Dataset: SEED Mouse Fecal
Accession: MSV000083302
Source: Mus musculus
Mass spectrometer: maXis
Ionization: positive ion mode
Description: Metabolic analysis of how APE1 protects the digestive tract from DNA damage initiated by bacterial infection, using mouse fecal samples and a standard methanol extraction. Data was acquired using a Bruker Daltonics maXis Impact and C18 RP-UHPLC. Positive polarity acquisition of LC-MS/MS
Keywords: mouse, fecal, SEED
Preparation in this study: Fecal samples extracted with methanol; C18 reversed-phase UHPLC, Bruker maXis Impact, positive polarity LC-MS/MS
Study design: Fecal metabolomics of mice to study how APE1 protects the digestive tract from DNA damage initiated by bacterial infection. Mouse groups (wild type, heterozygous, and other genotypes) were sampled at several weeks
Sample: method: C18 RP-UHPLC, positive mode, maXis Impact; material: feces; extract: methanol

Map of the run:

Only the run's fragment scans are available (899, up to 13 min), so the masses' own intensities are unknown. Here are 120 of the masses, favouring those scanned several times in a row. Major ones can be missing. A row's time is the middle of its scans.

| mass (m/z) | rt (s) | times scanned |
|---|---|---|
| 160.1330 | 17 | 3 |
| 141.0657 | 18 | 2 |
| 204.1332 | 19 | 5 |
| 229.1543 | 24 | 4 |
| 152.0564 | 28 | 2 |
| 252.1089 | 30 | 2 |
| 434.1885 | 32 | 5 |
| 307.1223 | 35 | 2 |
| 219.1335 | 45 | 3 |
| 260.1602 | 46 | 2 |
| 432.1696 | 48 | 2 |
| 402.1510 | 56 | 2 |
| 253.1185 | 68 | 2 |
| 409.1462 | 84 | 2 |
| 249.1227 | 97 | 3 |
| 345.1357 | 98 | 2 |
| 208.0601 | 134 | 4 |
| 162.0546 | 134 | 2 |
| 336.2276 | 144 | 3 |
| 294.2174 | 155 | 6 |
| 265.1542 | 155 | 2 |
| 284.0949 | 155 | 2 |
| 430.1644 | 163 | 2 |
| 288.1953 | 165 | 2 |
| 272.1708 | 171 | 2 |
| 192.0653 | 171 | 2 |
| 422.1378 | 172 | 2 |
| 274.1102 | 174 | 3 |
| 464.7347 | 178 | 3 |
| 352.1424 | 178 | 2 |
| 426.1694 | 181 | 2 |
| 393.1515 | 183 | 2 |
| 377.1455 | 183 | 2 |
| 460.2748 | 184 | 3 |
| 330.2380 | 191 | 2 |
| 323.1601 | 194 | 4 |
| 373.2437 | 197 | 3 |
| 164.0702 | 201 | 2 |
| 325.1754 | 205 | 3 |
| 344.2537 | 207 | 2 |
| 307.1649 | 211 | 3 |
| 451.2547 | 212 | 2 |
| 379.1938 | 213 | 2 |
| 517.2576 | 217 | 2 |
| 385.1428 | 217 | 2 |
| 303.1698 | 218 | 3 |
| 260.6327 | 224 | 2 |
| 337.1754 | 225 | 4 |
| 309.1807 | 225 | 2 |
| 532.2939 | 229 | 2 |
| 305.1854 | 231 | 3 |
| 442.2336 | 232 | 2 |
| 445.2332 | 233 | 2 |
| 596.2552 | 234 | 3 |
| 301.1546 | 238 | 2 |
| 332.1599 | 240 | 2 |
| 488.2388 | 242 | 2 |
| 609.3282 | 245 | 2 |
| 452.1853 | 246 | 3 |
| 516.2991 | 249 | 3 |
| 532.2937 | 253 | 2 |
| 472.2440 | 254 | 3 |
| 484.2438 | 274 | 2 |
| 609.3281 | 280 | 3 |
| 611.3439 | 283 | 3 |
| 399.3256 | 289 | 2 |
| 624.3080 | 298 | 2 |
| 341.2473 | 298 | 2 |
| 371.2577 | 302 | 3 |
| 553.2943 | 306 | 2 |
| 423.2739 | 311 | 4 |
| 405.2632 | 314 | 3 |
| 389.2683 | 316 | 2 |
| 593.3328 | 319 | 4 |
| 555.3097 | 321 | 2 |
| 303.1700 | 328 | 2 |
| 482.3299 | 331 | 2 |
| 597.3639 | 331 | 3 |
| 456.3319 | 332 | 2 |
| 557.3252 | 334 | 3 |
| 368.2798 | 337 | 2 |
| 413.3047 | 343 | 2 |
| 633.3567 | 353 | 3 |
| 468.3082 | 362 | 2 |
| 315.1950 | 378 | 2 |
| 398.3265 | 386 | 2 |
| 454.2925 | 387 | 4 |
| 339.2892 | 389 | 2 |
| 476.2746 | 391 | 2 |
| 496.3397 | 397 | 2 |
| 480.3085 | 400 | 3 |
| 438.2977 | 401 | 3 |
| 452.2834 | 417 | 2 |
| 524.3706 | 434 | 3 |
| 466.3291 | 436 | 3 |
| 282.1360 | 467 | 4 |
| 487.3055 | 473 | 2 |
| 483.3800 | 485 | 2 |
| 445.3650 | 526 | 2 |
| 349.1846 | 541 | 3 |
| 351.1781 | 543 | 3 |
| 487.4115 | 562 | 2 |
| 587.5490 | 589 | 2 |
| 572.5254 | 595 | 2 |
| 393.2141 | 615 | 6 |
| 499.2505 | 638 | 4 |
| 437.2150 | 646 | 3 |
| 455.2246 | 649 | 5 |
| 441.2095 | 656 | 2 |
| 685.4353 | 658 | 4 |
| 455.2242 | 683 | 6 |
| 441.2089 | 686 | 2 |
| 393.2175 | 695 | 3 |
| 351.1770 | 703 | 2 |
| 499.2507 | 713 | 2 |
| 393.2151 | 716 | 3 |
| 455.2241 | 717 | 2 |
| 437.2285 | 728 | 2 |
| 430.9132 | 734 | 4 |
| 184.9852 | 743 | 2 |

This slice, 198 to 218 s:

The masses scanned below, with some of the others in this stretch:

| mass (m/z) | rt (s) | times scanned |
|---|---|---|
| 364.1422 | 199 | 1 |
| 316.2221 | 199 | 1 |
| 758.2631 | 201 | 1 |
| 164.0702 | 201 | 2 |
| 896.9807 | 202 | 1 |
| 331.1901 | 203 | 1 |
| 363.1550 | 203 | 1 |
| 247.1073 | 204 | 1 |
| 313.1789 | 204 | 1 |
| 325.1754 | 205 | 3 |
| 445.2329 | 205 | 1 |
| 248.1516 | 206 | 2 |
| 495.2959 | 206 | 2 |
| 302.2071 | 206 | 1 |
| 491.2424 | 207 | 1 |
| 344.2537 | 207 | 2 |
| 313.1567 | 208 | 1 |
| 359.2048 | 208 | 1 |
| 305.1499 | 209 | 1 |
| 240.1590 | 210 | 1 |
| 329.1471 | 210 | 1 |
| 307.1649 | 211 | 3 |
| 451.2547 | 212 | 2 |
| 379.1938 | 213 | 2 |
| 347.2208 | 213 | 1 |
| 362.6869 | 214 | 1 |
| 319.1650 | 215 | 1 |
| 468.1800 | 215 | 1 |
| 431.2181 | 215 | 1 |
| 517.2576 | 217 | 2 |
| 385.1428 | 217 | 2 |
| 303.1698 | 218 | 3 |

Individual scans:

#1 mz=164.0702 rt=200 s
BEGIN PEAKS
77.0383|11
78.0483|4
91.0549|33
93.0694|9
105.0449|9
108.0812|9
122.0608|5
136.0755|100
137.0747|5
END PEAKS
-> The ion is C9H10NO2+. Confidence 0.99.
Assigned peaks:
- m/z 77.0383 C6H5+ (loss of C3H5NO2)
- m/z 91.0549 C7H7+ (loss of C2H3NO2)
- m/z 93.0694 C7H9+ (loss of C2HNO2)
- m/z 108.0812 C7H10N+ (loss of C2O2)
- m/z 136.0755 C8H10NO+ (loss of CO)

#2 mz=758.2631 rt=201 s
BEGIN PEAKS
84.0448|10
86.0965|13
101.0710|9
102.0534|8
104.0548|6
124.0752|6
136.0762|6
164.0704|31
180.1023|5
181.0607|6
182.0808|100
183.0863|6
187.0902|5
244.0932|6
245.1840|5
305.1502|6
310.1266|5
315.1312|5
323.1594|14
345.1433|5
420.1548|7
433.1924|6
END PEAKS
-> Low-mass fragments fit 124.0752 C7H10NO+, 101.0710 C4H9N2O+, 86.0965 C5H12N+, 84.0448 C4H6NO+.

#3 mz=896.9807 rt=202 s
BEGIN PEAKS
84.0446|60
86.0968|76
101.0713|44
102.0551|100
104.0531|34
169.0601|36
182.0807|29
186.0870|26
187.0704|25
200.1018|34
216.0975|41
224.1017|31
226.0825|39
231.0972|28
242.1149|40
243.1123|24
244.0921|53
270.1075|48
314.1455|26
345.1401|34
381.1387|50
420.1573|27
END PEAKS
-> Low-mass fragments fit 169.0601 C7H9N2O3+, 102.0551 C4H8NO2+, 86.0968 C5H12N+, 84.0446 C4H6NO+.

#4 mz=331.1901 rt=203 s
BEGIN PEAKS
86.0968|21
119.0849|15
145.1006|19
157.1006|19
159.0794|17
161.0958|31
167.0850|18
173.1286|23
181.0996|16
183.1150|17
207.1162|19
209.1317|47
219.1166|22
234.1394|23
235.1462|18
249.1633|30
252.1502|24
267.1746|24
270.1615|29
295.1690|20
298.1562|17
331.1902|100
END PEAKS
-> Precursor loses 2 H2O to 295.1690, CH2O2 + H2O to 267.1746. Low-mass fragments fit 173.1286 C8H17N2O2+, 157.1006 C12H13+, 145.1006 C11H13+, 119.0849 C9H11+, 86.0968 C5H12N+.

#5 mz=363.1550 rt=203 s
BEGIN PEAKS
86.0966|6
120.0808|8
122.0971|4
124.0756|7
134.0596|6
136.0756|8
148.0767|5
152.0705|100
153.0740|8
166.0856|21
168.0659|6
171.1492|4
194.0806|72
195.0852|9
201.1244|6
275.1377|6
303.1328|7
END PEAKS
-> C18H23N2O6+; most likely C18H22N2O6 as [M+H]+. No structure assigned. Confidence 0.75.
Assigned peaks:
- m/z 86.0966 C5H12N+
- m/z 120.0808 C8H10N+
- m/z 122.0971 C8H12N+
- m/z 124.0756 C7H10NO+
- m/z 134.0596 C8H8NO+
- m/z 136.0756 C8H10NO+
- m/z 152.0705 C8H10NO2+
- m/z 166.0856 C9H12NO2+
- m/z 168.0659 C8H10NO3+
- m/z 194.0806 C10H12NO3+
- m/z 275.1377 C15H19N2O3+ (loss of C3H4O3)
- m/z 303.1328 C16H19N2O4+ (loss of C2H4O2)

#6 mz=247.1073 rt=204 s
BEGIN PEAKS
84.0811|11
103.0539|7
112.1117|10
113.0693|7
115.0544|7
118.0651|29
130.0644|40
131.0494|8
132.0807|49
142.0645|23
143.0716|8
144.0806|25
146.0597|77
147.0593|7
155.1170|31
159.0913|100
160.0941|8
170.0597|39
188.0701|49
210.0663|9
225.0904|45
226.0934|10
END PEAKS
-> [M+CH3CN+H]+ of C11H11NO3; best candidate, uncertain: Indolelactic acid, O=C(O)C(O)Cc1c[nH]c2ccccc12. Another ion of the same compound would help confirm this. Confidence 0.52.
Assigned peaks:
- m/z 84.0811 C5H10N+
- m/z 103.0539 C8H7+
- m/z 115.0544 C9H7+
- m/z 118.0651 C8H8N+
- m/z 130.0644 C9H8N+
- m/z 131.0494 C9H7O+
- m/z 132.0807 C9H10N+
- m/z 142.0645 C10H8N+
- m/z 144.0806 C10H10N+
- m/z 146.0597 C9H8NO+
- m/z 159.0913 C10H11N2+ (loss of C3H4O3)
- m/z 170.0597 C11H8NO+ (loss of C2H7NO2)
- m/z 188.0701 C11H10NO2+ (loss of C2H5NO)

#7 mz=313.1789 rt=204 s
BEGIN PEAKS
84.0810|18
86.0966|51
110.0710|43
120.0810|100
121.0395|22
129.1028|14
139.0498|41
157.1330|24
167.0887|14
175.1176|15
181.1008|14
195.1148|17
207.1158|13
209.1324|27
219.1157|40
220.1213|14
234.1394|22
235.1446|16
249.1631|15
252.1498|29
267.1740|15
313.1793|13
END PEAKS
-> Precursor loses CH2O2 to 267.1740, CH2O2 + H2O to 249.1631. Low-mass fragments fit 157.1330 C8H17N2O+, 120.0810 C8H10N+, 110.0710 C5H8N3+, 86.0966 C5H12N+, 84.0810 C5H10N+.

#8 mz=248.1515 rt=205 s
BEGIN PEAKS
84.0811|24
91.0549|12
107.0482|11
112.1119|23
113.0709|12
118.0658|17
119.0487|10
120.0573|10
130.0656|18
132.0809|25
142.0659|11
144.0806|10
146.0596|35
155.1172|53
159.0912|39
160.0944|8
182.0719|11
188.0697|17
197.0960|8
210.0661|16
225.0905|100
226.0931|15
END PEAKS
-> Low-mass fragments fit 159.0912 C10H11N2+, 155.1172 C8H15N2O+, 113.0709 C5H9N2O+, 112.1119 C7H14N+, 84.0811 C5H10N+.

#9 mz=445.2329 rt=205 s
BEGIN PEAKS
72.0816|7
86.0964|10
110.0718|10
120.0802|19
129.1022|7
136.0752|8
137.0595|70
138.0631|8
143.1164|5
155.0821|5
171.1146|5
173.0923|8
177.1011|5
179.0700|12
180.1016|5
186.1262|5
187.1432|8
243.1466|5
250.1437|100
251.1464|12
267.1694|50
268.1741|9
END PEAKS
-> [M+H]+ of C24H32N2O6; best candidate, uncertain: JBIR-94, COc1cc(CCC(=O)NCCCCNC(=O)CCc2ccc(O)c(OC)c2)ccc1O. Confidence 0.61. Likely class: Phenols.
Assigned peaks:
- m/z 86.0964 C5H12N+
- m/z 120.0802 C8H10N+
- m/z 129.1022 C6H13N2O+
- m/z 136.0752 C8H10NO+
- m/z 137.0595 C8H9O2+
- m/z 155.0821 C7H11N2O2+
- m/z 173.0923 C7H13N2O3+
- m/z 177.1011 C10H13N2O+
- m/z 179.0700 C10H11O3+
- m/z 180.1016 C10H14NO2+
- m/z 187.1432 C9H19N2O2+
- m/z 250.1437 C14H20NO3+
- m/z 267.1694 C14H23N2O3+
Chance of each structure for C24H32N2O6 [M+H]+:
- JBIR-94, COc1cc(CCC(=O)NCCCCNC(=O)CCc2ccc(O)c(OC)c2)ccc1O: 61%
- not listed: 39%

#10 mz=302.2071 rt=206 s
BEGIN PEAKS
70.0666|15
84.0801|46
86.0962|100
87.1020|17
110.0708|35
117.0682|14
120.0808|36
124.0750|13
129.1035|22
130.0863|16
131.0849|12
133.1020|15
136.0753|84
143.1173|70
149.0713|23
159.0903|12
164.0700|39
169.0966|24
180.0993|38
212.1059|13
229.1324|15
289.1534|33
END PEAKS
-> C14H28N3O4+; most likely C14H27N3O4 as [M+H]+. No structure assigned. A better scan would help confirm this. Confidence 0.81.
Assigned peaks:
- m/z 84.0801 C5H10N+
- m/z 86.0962 C5H12N+
- m/z 110.0708 C5H8N3+
- m/z 120.0808 C8H10N+
- m/z 124.0750 C7H10NO+
- m/z 130.0863 C6H12NO2+
- m/z 131.0849 C10H11+
- m/z 136.0753 C8H10NO+
- m/z 143.1173 C7H15N2O+
- m/z 149.0713 C8H9N2O+
- m/z 164.0700 C9H10NO2+
- m/z 169.0966 C8H13N2O2+

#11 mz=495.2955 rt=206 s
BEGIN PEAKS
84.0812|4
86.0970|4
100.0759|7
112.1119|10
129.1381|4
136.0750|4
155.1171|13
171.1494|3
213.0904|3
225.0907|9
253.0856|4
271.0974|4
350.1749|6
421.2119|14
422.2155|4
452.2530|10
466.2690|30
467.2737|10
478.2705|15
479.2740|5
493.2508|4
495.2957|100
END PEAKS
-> C28H39N4O4+; most likely C28H38N4O4 as [M+H]+. No structure assigned. Confidence 0.94.
Assigned peaks:
- m/z 84.0812 C5H10N+
- m/z 86.0970 C5H12N+
- m/z 100.0759 C5H10NO+
- m/z 112.1119 C7H14N+
- m/z 129.1381 C7H17N2+
- m/z 136.0750 C8H10NO+
- m/z 155.1171 C8H15N2O+
- m/z 171.1494 C9H19N2O+
- m/z 213.0904 C14H13O2+
- m/z 225.0907 C15H13O2+
- m/z 253.0856 C16H13O3+
- m/z 271.0974 C17H11N4+
- m/z 350.1749 C22H24NO3+
- m/z 421.2119 C25H29N2O4+ (loss of C3H10N2)
- m/z 452.2530 C26H34N3O4+ (loss of C2H5N)
- m/z 466.2690 C27H36N3O4+ (loss of CH3N)
- m/z 478.2705 C28H36N3O4+ (loss of NH3)
- m/z 495.2957 C28H39N4O4+ (precursor)
Chance of each structure for C28H38N4O4 [M+H]+:
- O=C1CC2NCCCNCCCCN(CCCN1)C(=O)CCc1ccc(O)c(c1)Oc1ccc2cc1 (in silico): 14%
- O=C1CC2NCCCNCCCCN(CCCN1)C(=O)C(Cc1ccc(O)cc1)c1cc2ccc1O (in silico): 3%
- not listed: 83%

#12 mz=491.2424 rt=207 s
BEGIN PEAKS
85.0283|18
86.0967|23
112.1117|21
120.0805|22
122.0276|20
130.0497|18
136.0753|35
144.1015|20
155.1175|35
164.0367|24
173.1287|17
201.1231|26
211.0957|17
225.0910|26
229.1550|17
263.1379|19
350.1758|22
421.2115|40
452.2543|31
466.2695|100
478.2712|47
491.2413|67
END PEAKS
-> Low-mass fragments fit 155.1175 C8H15N2O+, 144.1015 C7H14NO2+, 136.0753 C8H10NO+, 130.0497 C5H8NO3+, 120.0805 C8H10N+, 112.1117 C7H14N+, 86.0967 C5H12N+, 85.0283 C4H5O2+.

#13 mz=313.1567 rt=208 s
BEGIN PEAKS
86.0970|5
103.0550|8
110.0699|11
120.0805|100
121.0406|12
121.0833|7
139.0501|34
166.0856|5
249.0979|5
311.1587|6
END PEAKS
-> Low-mass fragments fit 139.0501 C6H7N2O2+, 120.0805 C8H10N+.

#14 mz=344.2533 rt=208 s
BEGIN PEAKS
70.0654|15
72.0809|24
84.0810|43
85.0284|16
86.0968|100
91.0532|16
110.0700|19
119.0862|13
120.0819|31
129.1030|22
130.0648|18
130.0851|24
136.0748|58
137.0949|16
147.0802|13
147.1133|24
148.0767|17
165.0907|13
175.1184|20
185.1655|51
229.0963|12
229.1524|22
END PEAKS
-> C17H34N3O4+; most likely C17H33N3O4 as [M+H]+. No structure assigned. A better scan would help confirm this. Confidence 0.80.
Assigned peaks:
- m/z 70.0654 C4H8N+
- m/z 72.0809 C4H10N+
- m/z 84.0810 C5H10N+
- m/z 85.0284 C4H5O2+
- m/z 86.0968 C5H12N+
- m/z 91.0532 C7H7+
- m/z 110.0700 C5H8N3+
- m/z 119.0862 C9H11+
- m/z 130.0648 C9H8N+
- m/z 130.0851 C6H12NO2+
- m/z 136.0748 C8H10NO+
- m/z 137.0949 C9H13O+
- m/z 147.0802 C10H11O+
- m/z 147.1133 C6H15N2O2+
- m/z 165.0907 C10H13O2+

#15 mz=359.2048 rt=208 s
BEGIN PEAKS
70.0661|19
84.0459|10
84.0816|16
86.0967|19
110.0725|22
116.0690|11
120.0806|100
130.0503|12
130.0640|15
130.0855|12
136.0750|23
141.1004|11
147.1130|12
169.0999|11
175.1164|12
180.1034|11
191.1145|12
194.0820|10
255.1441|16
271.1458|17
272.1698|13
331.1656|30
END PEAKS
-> Low-mass fragments fit 147.1130 C6H15N2O2+, 136.0750 C8H10NO+, 130.0855 C6H12NO2+, 120.0806 C8H10N+, 86.0967 C5H12N+.

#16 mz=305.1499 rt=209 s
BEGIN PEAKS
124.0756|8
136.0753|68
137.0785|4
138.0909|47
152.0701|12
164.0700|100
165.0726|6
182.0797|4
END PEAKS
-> The ion is C16H21N2O4+. Confidence 1.00. Likely class: Pyridines and derivatives.
Assigned peaks:
- m/z 124.0756 C7H10NO+
- m/z 136.0753 C8H10NO+
- m/z 138.0909 C8H12NO+
- m/z 152.0701 C8H10NO2+
- m/z 164.0700 C9H10NO2+
- m/z 182.0797 C9H12NO3+

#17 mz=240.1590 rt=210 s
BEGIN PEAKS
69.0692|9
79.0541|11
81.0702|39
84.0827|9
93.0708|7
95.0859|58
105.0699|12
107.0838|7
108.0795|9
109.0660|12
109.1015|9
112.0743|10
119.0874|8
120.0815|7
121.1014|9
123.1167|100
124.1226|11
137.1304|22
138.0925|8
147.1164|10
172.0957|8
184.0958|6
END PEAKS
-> The ion is C13H22NO3+. Confidence 0.99.
Assigned peaks:
- m/z 69.0692 C5H9+
- m/z 79.0541 C6H7+
- m/z 81.0702 C6H9+
- m/z 95.0859 C7H11+
- m/z 105.0699 C8H9+
- m/z 109.1015 C8H13+
- m/z 121.1014 C9H13+
- m/z 123.1167 C9H15+
- m/z 147.1164 C11H15+ (loss of C2H7NO3)
- m/z 172.0957 C8H14NO3+ (loss of C5H8)
- m/z 184.0958 C9H14NO3+ (loss of C4H8)

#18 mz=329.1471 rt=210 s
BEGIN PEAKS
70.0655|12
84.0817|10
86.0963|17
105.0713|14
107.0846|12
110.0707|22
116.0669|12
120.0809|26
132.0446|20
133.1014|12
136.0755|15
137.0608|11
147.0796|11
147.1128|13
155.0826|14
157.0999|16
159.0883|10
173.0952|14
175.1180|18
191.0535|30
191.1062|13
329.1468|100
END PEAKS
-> The ion is C16H22N2NaO4+. Another ion of the same compound would help confirm this. Confidence 0.92.
Assigned peaks:
- m/z 70.0655 C4H8N+
- m/z 86.0963 C5H12N+
- m/z 107.0846 C8H11+
- m/z 120.0809 C8H10N+
- m/z 132.0446 C8H6NO+
- m/z 133.1014 C10H13+
- m/z 136.0755 C8H10NO+
- m/z 147.0796 C10H11O+
- m/z 147.1128 C6H15N2O2+
- m/z 157.0999 C12H13+
- m/z 159.0883 C8H12N2Na+
- m/z 173.0952 C12H13O+
- m/z 191.1062 C12H15O2+
- m/z 329.1468 C16H22N2NaO4+ (precursor)

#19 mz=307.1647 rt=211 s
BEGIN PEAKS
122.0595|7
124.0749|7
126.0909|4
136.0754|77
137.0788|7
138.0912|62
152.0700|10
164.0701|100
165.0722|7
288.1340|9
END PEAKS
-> The ion is C16H23N2O4+. A better scan would help confirm this. Confidence 0.96.
Assigned peaks:
- m/z 122.0595 C7H8NO+
- m/z 124.0749 C7H10NO+
- m/z 126.0909 C7H12NO+
- m/z 136.0754 C8H10NO+
- m/z 138.0912 C8H12NO+
- m/z 152.0700 C8H10NO2+
- m/z 164.0701 C9H10NO2+

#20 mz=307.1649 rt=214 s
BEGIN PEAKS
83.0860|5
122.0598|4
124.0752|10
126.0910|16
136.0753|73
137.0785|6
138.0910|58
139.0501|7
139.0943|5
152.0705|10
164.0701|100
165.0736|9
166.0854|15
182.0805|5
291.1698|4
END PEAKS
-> The ion is C16H23N2O4+. A better scan would help confirm this. Confidence 0.93.
Assigned peaks:
- m/z 83.0860 C6H11+
- m/z 122.0598 C7H8NO+
- m/z 124.0752 C7H10NO+
- m/z 126.0910 C7H12NO+
- m/z 136.0753 C8H10NO+
- m/z 138.0910 C8H12NO+
- m/z 139.0501 C6H7N2O2+
- m/z 152.0705 C8H10NO2+
- m/z 164.0701 C9H10NO2+
- m/z 166.0854 C9H12NO2+
- m/z 182.0805 C9H12NO3+

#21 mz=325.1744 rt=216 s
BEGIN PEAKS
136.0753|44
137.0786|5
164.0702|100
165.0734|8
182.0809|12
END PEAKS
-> Low-mass fragments fit 136.0753 C8H10NO+. Ranked ion formulas (unconfirmed): C16H25N2O5+, score 0.15.

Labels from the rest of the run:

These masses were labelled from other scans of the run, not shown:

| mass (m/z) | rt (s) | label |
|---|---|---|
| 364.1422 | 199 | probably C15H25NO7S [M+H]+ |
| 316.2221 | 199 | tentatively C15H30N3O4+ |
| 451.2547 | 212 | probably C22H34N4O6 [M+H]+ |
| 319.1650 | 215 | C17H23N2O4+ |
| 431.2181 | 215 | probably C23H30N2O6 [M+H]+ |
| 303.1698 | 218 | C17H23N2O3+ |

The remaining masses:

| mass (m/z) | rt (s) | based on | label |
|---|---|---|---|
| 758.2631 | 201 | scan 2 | unknown |
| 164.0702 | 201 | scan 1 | C9H10NO2+ |
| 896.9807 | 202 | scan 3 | unknown |
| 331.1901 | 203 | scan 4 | unknown |
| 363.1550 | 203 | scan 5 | probably C18H22N2O6 [M+H]+ |
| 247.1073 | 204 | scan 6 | tentatively Indolelactic acid, C11H11NO3 [M+CH3CN+H]+ |
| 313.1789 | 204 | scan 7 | unknown |
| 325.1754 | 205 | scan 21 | unknown |
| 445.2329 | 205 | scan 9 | tentatively JBIR-94, C24H32N2O6 [M+H]+ |
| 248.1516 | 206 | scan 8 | unknown |
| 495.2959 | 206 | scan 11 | probably C28H38N4O4 [M+H]+ |
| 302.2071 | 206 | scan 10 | probably C14H27N3O4 [M+H]+ |
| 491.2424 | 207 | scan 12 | unknown |
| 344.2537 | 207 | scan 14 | probably C17H33N3O4 [M+H]+ |
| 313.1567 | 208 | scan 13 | unknown |
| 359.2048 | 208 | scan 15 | unknown |
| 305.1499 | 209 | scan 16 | C16H21N2O4+ |
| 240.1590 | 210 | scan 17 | C13H22NO3+ |
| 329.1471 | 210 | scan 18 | probably C16H22N2NaO4+ |
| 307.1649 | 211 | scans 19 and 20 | probably C16H23N2O4+ |
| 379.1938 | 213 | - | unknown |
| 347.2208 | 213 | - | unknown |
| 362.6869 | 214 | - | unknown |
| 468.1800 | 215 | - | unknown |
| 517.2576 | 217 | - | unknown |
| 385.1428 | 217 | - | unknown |